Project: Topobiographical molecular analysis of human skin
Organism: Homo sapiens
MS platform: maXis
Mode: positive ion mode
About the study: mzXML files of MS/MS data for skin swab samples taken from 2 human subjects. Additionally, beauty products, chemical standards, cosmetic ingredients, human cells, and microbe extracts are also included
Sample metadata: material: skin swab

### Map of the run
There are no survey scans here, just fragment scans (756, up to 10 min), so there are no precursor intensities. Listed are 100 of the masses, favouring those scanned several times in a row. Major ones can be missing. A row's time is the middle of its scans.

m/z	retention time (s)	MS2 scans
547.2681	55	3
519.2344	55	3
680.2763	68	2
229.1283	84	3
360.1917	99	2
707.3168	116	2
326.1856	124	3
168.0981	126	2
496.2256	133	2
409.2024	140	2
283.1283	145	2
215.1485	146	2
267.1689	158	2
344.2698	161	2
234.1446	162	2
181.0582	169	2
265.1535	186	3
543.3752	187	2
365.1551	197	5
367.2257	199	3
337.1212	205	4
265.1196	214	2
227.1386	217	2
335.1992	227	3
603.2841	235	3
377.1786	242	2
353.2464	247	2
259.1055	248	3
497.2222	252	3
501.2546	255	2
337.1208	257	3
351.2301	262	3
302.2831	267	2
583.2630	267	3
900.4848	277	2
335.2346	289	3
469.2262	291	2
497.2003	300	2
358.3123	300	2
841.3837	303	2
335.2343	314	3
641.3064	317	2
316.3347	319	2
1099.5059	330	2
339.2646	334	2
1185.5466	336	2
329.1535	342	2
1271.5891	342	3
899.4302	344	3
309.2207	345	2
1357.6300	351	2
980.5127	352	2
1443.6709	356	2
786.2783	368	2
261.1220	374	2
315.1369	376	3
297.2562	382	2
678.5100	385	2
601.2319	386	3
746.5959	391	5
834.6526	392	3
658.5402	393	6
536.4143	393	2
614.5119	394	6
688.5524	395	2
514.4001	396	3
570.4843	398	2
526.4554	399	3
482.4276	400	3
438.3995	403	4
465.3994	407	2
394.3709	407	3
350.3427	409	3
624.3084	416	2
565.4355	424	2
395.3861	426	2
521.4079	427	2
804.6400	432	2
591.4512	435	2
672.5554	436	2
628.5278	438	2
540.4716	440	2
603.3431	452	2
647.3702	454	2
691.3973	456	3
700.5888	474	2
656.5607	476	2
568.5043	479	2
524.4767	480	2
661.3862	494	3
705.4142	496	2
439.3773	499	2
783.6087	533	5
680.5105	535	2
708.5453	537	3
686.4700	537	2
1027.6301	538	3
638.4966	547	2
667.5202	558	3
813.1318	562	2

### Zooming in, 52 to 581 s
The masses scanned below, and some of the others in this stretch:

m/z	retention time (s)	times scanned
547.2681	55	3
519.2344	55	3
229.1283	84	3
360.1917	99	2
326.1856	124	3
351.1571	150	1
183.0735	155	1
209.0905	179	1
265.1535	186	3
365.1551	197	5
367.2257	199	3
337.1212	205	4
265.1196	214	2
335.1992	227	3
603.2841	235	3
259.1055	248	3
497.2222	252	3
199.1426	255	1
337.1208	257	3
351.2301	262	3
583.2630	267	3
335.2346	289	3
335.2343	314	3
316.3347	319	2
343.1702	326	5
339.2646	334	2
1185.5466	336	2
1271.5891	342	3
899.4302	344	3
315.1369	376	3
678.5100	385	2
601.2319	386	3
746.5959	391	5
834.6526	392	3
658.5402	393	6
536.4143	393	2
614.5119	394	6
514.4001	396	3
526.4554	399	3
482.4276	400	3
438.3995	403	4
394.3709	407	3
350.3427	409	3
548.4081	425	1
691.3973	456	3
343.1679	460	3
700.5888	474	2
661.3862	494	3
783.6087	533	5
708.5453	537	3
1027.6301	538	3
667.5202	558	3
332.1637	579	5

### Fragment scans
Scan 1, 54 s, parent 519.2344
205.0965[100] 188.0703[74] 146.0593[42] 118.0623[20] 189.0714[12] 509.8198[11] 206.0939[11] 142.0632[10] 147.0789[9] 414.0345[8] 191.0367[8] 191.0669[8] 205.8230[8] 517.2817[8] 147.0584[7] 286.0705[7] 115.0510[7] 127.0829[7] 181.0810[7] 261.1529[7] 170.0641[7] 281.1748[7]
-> Tentative composition C27H31N6O5+. Estimated probability 0.51.
Chance of each structure for C27H30N6O5 [M+H]+: NC(=O)CCC(NC(=O)C(N)Cc1c[nH]c2ccccc12)C(=O)NC(Cc1c[nH]c2ccccc12)C(=O)O 0.20; other 0.80

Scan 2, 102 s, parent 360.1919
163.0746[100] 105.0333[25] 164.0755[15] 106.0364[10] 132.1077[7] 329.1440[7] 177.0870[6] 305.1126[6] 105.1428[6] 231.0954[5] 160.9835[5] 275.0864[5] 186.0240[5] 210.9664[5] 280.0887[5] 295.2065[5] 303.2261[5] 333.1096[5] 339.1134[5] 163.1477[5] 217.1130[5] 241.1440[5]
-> Tentative composition C19H26N3O4+. Another ion of the same compound would help confirm this. Estimated probability 0.58.

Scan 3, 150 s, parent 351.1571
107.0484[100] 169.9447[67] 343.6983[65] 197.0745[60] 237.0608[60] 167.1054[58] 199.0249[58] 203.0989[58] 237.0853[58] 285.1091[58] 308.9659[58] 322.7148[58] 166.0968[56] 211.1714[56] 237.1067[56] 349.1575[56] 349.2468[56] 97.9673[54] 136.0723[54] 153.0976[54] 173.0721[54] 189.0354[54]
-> Tentative composition C20H24NaO4+. Another ion of the same compound would help confirm this.

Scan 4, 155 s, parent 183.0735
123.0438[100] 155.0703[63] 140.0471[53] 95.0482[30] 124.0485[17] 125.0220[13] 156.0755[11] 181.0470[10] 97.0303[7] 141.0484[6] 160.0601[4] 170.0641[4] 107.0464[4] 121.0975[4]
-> Tentative composition C8H11N2O3+. Estimated probability 0.51.

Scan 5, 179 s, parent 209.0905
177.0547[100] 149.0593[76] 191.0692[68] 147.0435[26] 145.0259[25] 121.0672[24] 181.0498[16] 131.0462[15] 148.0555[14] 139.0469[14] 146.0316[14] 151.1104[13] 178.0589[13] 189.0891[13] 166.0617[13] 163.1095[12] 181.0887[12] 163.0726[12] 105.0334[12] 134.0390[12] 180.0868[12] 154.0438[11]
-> Tentative composition C10H13N2O3+. This scan alone may not settle the call.

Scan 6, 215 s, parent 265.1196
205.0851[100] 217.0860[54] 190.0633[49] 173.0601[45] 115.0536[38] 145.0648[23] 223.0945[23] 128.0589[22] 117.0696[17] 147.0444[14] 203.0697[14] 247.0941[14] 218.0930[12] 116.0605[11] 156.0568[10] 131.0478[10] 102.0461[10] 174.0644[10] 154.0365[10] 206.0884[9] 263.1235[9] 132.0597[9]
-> Ion formula C13H17N2O4+; adduct and structure open. This scan alone may not settle the call. Estimated probability 0.90.

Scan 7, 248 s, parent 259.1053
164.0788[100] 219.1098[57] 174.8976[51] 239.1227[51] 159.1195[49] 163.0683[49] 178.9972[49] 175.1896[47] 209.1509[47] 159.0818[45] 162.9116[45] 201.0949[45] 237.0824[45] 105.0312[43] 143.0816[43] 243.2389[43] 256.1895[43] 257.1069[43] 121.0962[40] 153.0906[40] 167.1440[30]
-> Tentative composition C12H16N2NaO3+. Another ion of the same compound would help confirm this.

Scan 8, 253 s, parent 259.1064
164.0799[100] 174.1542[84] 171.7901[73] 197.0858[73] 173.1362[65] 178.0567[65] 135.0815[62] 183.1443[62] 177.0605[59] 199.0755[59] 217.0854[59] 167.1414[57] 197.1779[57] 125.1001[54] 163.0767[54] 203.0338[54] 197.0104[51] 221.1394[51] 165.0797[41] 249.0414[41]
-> Tentative composition C12H16N2NaO3+. Another ion of the same compound would help confirm this.

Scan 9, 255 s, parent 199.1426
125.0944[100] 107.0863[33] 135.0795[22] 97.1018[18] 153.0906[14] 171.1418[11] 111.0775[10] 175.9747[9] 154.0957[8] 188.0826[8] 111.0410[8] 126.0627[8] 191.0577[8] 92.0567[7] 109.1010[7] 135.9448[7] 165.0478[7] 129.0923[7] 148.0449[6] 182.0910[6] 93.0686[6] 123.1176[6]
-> Tentative composition C10H19N2O2+. This scan alone may not settle the call. Estimated probability 0.72.

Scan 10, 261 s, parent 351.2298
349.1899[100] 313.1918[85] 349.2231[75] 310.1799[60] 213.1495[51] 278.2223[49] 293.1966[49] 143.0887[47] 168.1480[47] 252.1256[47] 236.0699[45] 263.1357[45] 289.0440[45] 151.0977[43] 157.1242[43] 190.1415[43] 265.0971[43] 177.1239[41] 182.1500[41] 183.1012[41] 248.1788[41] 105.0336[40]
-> Tentative composition C22H32NaO2+. Another ion of the same compound would help confirm this.

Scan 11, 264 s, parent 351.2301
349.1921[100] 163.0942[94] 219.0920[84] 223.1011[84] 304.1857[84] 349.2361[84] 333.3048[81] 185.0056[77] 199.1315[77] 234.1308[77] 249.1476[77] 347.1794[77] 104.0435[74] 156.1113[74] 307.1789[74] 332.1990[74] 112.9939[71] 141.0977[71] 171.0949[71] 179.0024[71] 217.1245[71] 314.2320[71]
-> Tentative composition C22H32NaO2+. Another ion of the same compound would help confirm this.

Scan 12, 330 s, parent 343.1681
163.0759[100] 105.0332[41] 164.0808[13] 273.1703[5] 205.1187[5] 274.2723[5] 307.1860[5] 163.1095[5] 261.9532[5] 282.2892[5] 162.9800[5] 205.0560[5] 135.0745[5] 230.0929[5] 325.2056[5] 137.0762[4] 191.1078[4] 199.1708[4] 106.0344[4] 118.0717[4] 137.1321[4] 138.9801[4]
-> Tentative composition C19H23N2O4+. This scan alone may not settle the call. Estimated probability 0.68.

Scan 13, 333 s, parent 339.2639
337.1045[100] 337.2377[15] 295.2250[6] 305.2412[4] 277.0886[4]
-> Tentative composition C19H35N2O3+. Another ion of the same compound would help confirm this. Much of the strong signal is not assigned to this ion.

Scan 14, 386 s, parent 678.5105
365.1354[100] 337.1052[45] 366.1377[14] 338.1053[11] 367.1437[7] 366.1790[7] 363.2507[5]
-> Tentative composition C36H73NO8P+. This scan alone may not settle the call.

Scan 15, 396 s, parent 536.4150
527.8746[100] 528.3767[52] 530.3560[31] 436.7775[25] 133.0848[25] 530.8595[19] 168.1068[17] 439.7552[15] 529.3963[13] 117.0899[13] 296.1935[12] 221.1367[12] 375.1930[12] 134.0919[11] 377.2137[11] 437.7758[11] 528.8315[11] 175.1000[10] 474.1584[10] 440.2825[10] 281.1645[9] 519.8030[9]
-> Tentative composition C28H58NO8+. Another ion of the same compound would help confirm this.

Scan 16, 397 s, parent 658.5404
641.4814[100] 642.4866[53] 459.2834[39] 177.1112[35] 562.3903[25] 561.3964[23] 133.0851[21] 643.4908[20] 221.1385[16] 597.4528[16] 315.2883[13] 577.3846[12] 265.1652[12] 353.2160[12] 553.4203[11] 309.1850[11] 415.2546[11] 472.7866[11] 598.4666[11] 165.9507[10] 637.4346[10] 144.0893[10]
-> Peaks explained: 315.2883 C19H39O3+, 309.1850 C21H25O2+. Tentative composition C41H72NO5+.

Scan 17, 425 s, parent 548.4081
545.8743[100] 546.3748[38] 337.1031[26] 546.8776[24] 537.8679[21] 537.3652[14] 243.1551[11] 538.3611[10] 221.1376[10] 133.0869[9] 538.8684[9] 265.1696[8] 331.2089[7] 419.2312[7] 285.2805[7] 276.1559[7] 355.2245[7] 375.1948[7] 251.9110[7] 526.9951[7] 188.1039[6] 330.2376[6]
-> Tentative composition C27H59NNaO8+. Another ion of the same compound would help confirm this. Much of the strong signal is not assigned to this ion.

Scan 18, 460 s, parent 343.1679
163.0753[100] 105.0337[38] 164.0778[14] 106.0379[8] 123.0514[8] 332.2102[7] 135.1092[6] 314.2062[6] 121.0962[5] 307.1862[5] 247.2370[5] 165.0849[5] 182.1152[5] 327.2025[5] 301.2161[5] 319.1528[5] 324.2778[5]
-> Tentative composition C19H23N2O4+. This scan alone may not settle the call. Estimated probability 0.69.

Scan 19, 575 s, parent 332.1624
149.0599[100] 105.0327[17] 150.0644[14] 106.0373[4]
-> Likely formula C16H23ClO4 ([M+NH4]+, ion C16H27ClNO4+). This scan alone may not settle the call. Estimated probability 0.78.
Chance of each structure for C16H23ClO4 [M+NH4]+: O=C(OCCOCCOCCCCCCl)c1ccccc1 (in silico) 0.15; other 0.85

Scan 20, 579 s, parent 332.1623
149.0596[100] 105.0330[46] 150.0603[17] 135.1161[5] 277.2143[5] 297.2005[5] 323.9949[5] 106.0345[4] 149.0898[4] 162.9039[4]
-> Likely formula C16H23ClO4 ([M+NH4]+, ion C16H27ClNO4+). This scan alone may not settle the call. Estimated probability 0.81.
Chance of each structure for C16H23ClO4 [M+NH4]+: O=C(OCCOCCOCCCCCCl)c1ccccc1 (in silico) 0.17; other 0.83

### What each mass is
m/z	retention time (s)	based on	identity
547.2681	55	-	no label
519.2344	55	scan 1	tentatively C27H31N6O5+
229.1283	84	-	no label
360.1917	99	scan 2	tentatively C19H26N3O4+
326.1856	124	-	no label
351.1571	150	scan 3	tentatively C20H24NaO4+
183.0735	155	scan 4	tentatively C8H11N2O3+
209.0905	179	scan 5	tentatively C10H13N2O3+
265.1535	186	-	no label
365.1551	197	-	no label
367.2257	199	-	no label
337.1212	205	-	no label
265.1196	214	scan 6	probably C13H17N2O4+
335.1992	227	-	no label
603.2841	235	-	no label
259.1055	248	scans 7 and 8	tentatively C12H16N2NaO3+
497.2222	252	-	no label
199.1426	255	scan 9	tentatively C10H19N2O2+
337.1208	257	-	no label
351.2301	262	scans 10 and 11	tentatively C22H32NaO2+
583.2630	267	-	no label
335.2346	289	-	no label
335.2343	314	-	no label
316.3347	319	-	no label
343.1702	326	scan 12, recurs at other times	tentatively C19H23N2O4+ (perhaps background, or a peak's tail)
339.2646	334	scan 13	tentatively C19H35N2O3+ (the spectrum may be mixed)
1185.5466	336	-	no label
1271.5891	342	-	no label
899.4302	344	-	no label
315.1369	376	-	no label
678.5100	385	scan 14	tentatively C36H73NO8P+
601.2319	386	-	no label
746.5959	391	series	probably an ethoxylated polymer, in a series with steps of C2H4O
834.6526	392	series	probably an ethoxylated polymer, in a series with steps of C2H4O
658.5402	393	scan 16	tentatively C41H72NO5+, in a PEG-type series, so probably a contaminant
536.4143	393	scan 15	tentatively C28H58NO8+
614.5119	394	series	probably an ethoxylated polymer, in a series with steps of C2H4O
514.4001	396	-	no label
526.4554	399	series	probably an ethoxylated polymer, in a series with steps of C2H4O
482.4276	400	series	probably an ethoxylated polymer, in a series with steps of C2H4O
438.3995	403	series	probably an ethoxylated polymer, in a series with steps of C2H4O
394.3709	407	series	probably an ethoxylated polymer, in a series with steps of C2H4O
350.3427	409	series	probably an ethoxylated polymer, in a series with steps of C2H4O
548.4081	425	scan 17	tentatively C27H59NNaO8+ (the spectrum may be mixed)
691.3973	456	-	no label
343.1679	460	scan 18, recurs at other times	tentatively C19H23N2O4+ (perhaps background, or a peak's tail)
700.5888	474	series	probably an ethoxylated polymer, in a series with steps of C2H4O
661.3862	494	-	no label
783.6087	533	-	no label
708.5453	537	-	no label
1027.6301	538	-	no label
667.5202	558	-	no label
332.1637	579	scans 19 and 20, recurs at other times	probably C16H23ClO4 [M+NH4]+ (perhaps background, or a peak's tail)